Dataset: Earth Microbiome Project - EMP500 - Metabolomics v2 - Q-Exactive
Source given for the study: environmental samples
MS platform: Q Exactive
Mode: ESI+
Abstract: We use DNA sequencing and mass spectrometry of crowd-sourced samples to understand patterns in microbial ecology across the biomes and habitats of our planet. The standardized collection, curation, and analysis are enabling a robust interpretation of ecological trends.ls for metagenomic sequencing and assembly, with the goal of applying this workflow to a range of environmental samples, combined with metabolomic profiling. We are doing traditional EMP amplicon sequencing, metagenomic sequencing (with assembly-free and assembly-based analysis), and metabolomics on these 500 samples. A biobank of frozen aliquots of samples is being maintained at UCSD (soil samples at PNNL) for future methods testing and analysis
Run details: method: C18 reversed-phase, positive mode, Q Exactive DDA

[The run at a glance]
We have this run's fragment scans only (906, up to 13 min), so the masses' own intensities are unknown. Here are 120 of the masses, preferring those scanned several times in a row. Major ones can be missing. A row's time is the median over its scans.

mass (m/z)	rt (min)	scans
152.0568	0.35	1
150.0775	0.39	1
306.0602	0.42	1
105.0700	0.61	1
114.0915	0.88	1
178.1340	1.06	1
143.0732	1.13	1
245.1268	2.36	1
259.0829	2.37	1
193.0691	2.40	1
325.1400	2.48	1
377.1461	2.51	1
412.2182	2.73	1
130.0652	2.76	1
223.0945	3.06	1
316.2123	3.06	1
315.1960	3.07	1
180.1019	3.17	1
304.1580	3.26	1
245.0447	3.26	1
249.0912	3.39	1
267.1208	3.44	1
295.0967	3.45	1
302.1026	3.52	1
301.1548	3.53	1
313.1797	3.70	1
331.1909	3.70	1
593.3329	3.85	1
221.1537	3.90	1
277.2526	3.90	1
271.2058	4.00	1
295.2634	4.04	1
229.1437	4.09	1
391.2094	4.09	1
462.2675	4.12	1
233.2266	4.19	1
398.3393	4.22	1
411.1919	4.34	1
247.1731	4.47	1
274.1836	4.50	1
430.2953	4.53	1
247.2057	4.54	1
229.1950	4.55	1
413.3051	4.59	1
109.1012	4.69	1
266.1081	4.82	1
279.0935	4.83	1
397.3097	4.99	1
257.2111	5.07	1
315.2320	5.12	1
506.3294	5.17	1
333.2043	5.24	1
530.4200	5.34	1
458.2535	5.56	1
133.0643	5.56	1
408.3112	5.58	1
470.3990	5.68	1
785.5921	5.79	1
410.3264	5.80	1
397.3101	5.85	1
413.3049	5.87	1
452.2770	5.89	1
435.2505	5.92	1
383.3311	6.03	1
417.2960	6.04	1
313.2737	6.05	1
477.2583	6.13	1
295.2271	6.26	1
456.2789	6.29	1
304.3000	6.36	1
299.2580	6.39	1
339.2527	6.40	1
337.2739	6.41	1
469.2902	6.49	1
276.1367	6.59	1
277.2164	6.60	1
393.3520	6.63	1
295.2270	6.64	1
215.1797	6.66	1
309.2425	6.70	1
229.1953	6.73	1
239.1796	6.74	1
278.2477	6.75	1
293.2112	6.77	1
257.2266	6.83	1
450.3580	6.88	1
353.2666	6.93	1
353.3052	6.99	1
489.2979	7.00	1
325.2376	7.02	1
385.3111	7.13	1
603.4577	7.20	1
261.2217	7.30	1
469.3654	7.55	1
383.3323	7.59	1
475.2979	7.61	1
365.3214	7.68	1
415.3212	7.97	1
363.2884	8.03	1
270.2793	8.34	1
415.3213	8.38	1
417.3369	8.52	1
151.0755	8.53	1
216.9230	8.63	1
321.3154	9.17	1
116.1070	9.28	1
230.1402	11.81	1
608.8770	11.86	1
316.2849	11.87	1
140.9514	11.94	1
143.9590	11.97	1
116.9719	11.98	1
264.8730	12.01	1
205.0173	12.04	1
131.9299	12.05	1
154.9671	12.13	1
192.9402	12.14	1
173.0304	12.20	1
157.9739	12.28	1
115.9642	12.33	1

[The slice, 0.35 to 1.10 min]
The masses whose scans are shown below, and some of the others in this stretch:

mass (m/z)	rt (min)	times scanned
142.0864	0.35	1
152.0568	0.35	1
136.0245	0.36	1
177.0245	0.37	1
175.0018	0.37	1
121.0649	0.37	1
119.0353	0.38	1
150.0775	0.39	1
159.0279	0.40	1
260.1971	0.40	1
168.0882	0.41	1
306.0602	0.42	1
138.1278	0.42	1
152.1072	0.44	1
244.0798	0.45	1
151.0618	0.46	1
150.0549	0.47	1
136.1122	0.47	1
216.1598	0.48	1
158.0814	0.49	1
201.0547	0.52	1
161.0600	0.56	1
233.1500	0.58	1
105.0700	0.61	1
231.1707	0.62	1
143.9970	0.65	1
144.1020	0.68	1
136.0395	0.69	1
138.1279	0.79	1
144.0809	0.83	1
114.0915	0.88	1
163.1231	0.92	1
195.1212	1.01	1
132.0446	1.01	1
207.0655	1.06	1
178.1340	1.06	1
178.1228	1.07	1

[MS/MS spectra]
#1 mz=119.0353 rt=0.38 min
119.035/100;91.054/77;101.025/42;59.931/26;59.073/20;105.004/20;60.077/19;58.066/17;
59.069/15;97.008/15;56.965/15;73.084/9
Best ion formula, uncertain: C5H3N4+. Another ion of the same compound would help confirm this.

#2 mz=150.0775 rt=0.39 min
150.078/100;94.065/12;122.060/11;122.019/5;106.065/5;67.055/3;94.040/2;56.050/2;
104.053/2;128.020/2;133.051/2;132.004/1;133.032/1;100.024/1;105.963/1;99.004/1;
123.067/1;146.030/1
Neutral losses: NH3 to 133.051. Fragment formulas: 133.051 C6H5N4+, 123.067 C5H7N4+, 94.040 C4H4N3+, 56.050 C3H6N+. C6H8N5+; most likely C6H7N5 as [M+H]+. No structure assigned.

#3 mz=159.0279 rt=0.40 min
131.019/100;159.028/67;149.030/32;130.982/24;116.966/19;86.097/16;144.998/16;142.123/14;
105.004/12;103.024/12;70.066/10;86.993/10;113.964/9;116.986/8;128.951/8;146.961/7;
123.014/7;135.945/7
The ion is C5H4N4NaO+. Another ion of the same compound would help confirm this. Some main peaks are unassigned, so the spectrum may be mixed.

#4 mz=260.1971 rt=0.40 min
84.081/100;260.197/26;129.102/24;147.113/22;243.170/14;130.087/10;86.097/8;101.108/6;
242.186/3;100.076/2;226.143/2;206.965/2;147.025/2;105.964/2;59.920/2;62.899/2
Assigned ions: 147.113 C6H15N2O2+, 129.102 C6H13N2O+, 84.081 C5H10N+. C12H25N3O3, seen as [M+H]+. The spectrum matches H-Lys-Leu-OH, CC(C)CC(NC(=O)C(N)CCCCN)C(=O)O (MSI level 2). Could also be Lysyl-Isoleucine (CCC(C)C(NC(=O)C(N)CCCCN)C(=O)O). Belongs to Carboxylic acids and derivatives.

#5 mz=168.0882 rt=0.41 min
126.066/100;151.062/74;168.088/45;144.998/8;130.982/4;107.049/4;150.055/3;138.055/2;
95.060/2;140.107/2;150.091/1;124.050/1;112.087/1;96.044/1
Assigned product ions: 151.062 C6H7N4O+, 126.066 C5H8N3O+. C6H10N5O+; most likely C6H9N5O as [M+H]+. No structure assigned. Confidence 0.98. Likely class: Diazines.

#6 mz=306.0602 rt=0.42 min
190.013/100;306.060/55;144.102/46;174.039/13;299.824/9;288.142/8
Tentatively Adenosine, Nc1ncnc2c1ncn2C1OC(CO)C(O)C1O or a related isomer (C10H13N5O4, [M+K]+). Another ion of the same compound would help confirm this. Confidence 0.61.

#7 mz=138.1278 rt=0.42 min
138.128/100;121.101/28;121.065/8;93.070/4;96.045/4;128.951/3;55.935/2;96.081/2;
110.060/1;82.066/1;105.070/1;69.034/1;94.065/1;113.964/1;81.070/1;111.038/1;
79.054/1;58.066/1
Assigned product ions: 96.081 C6H10N+, 93.070 C7H9+, 82.066 C5H8N+. The ion is C9H16N+. Confidence 0.99.

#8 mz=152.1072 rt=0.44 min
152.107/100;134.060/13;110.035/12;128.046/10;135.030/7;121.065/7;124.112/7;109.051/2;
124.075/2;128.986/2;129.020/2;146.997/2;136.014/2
Neutral losses: CO to 124.112, C2H4 to 124.075, CH5N to 121.065. The ion is C9H14NO+. A better scan would help confirm this.

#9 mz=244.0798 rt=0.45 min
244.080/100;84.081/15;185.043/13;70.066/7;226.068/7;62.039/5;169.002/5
C8H15NNaO6+; most likely C8H15NO6 as [M+Na]+. No structure assigned. A better scan would help confirm this. Confidence 0.84.
Chance of each structure for C8H15NO6 [M+Na]+: 19% CN(C=O)C1C(O)OC(CO)C(O)C1O | 7% N-acetylglucosamine, CC(=O)NC1C(O)OC(CO)C(O)C1O | 3% N-Acetyl-D-Mannosamine, CC(=O)NC(C=O)C(O)C(O)C(O)CO | 71% other

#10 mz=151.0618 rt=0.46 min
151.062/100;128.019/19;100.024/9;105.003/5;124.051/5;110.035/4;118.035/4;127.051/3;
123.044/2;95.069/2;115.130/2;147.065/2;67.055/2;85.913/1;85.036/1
Elutes with scan 5, and together they fit one molecule, C6H9N5O, as [M+H]+ there and [M+H-NH3]+ here. That would make the ion C6H7N4O+.

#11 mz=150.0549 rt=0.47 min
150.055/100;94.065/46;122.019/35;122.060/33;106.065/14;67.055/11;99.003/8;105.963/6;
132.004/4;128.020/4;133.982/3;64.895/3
Fragments: 122.060 C7H8NO+, 106.065 C7H8N+, 94.065 C6H8N+, 67.055 C5H7+. The ion is C8H8NO2+. Confidence 1.00. Likely class: Pyridines and derivatives.

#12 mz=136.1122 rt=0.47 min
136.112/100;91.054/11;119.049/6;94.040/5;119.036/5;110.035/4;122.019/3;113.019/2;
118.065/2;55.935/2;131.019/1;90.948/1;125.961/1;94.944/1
Neutral losses: C2H7N to 91.054. The ion is C9H14N+.

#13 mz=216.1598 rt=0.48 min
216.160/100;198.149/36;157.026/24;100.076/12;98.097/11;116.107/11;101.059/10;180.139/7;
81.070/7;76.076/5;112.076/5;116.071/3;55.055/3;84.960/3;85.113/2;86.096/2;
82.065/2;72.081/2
Fragments: 198.149 C11H20NO2+, 180.139 C11H18NO+, 116.107 C6H14NO+, 101.059 C5H9O2+, 100.076 C5H10NO+, 98.097 C6H12N+. C11H22NO3+; most likely C11H21NO3 as [M+H]+. No structure assigned. Confidence 0.95.

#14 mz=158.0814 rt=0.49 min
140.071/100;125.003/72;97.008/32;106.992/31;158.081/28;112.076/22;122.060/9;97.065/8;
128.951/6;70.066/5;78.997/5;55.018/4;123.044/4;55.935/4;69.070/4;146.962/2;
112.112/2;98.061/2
Neutral losses: H2O to 140.071, CH2O2 to 112.076. Fragment formulas: 140.071 C7H10NO2+, 122.060 C7H8NO+, 112.076 C6H10NO+. The ion is C7H12NO3+.

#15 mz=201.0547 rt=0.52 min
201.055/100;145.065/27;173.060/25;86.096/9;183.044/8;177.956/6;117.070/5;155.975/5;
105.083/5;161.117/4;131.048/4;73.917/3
Neutral losses: H2O to 183.044, CO to 173.060.

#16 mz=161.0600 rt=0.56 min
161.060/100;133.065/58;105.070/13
Fragments: 133.065 C9H9O+, 105.070 C8H9+. The ion is C10H9O2+. Confidence 1.00.

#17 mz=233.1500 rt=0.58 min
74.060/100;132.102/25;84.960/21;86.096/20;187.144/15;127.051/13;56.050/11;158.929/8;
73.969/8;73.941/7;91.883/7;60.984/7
Neutral losses: CH2O2 to 187.144. Fragments: 187.144 C9H19N2O2+, 132.102 C6H14NO2+, 127.051 C5H7N2O2+, 86.096 C5H12N+, 74.060 C3H8NO+, 56.050 C3H6N+. C10H21N2O4+; most likely C10H20N2O4 as [M+H]+. No structure assigned. Confidence 0.95. Likely class: Carboxylic acids and derivatives.

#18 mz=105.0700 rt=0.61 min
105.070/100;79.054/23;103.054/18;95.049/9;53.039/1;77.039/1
Peaks explained: 79.054 C6H7+, 77.039 C6H5+, 53.039 C4H5+. The ion is C8H9+.

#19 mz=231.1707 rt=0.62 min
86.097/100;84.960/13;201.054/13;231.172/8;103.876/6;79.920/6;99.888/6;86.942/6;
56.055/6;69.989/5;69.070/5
Peaks explained: 86.097 C5H12N+, 69.070 C5H9+. C11H23N2O3+; most likely C11H22N2O3 as [M+H]+. No structure assigned. Confidence 0.79. Likely class: Carboxylic acids and derivatives.
Chance of each structure for C11H22N2O3 [M+H]+: 12% Leucylvaline, CC(C)CC(N)C(=O)NC(C(=O)O)C(C)C | 88% other

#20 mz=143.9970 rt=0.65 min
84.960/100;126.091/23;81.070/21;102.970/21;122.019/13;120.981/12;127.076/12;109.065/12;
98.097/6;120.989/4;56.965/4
Likely inorganic or metal-containing ion. Confidence 0.80.

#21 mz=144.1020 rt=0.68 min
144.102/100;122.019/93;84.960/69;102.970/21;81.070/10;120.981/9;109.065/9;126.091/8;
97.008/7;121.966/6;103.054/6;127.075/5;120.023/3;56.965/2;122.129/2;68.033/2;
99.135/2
Assigned ions: 127.075 C7H11O2+, 126.091 C7H12NO+, 109.065 C7H9O+, 81.070 C6H9+. Best ion formula, uncertain: C7H14NO2+. Some main peaks are unassigned, so the spectrum may be mixed.

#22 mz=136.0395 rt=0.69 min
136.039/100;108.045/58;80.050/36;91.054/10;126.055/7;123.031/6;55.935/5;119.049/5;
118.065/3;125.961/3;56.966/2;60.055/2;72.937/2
Neutral losses: CO to 108.045. Assigned product ions: 108.045 C6H6NO+, 80.050 C5H6N+. [M+H-H2O]+ of C7H7NO3, probably 5-Aminosalicylic acid, Nc1ccc(O)c(C(=O)O)c1. Confidence 0.88. Likely class: Benzene and substituted derivatives.
Chance of each structure for C7H7NO3 [M+H-H2O]+: 88% 5-Aminosalicylic acid, Nc1ccc(O)c(C(=O)O)c1 | 12% other

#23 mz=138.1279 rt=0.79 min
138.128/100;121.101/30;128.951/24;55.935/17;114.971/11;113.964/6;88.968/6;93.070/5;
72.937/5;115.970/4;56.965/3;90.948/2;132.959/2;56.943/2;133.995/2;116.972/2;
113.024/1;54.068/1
Neutral losses: C2H7N to 93.070. The ion is C9H16N+. A better scan would help confirm this.

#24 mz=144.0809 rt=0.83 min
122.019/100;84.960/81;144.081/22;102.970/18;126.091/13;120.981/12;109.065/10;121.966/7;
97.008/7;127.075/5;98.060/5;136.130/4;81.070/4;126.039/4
Best ion formula, uncertain: C10H10N+. A better scan would help confirm this. Some main peaks are unassigned, so the spectrum may be mixed.

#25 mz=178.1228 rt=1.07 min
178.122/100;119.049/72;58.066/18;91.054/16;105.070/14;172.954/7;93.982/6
Assigned ions: 119.049 C8H7O+, 105.070 C8H9+, 91.054 C7H7+, 58.066 C3H8N+. The ion is C11H16NO+. Confidence 1.00.
Chance of each structure for C11H16NO [M]+: 34% (3-formylphenyl)methyl-trimethylazanium, C[N+](C)(C)Cc1cccc(C=O)c1 | 27% (2-formylphenyl)methyl-trimethylazanium, C[N+](C)(C)Cc1ccccc1C=O | 16% trimethyl(phenacyl)azanium, C[N+](C)(C)CC(=O)c1ccccc1 | 4% (4-formylphenyl)methyl-trimethylazanium, C[N+](C)(C)Cc1ccc(C=O)cc1 | 19% other

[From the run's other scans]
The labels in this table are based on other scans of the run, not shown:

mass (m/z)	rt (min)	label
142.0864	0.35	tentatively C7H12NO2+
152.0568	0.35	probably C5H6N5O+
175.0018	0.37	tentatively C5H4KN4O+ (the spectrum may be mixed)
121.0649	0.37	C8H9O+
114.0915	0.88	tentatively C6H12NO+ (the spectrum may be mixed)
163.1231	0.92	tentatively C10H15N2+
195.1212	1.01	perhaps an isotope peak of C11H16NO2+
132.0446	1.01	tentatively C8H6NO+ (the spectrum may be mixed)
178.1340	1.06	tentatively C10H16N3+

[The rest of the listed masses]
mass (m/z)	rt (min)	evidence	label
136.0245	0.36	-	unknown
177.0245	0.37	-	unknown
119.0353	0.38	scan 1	tentatively C5H3N4+
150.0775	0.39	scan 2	probably C6H7N5 [M+H]+
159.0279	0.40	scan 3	probably C5H4N4NaO+ (the spectrum may be mixed)
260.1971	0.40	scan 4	putatively H-Lys-Leu-OH or an isomer, C12H25N3O3 [M+H]+
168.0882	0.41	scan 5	probably C6H9N5O [M+H]+
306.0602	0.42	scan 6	tentatively Adenosine or an isomer, C10H13N5O4 [M+K]+
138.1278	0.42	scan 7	C9H16N+
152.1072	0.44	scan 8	probably C9H14NO+
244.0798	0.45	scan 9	probably C8H15NO6 [M+Na]+
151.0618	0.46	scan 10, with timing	probably [M+H-NH3]+ of the molecule that gives 168.0882 (C6H9N5O)
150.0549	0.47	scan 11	C8H8NO2+
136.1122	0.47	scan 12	probably C9H14N+
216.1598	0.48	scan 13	probably C11H21NO3 [M+H]+
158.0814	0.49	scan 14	probably C7H12NO3+
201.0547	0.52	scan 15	unknown
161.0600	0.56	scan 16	C10H9O2+
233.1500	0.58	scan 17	probably C10H20N2O4 [M+H]+
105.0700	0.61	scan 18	probably C8H9+
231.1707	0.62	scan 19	probably C11H22N2O3 [M+H]+
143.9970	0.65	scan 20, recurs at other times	probably an inorganic or metal-containing ion (perhaps background, or a peak's tail)
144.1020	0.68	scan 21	tentatively C7H14NO2+ (the spectrum may be mixed)
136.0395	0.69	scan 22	likely 5-Aminosalicylic acid, C7H7NO3 [M+H-H2O]+
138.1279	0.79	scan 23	probably C9H16N+
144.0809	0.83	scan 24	tentatively C10H10N+ (the spectrum may be mixed)
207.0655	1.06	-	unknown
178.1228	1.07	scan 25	C11H16NO+

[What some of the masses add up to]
- At 0.41 min, 2 masses probably come from one molecule, C6H9N5O: 168.0882 [M+H]+ and 151.0618 [M+H-NH3]+.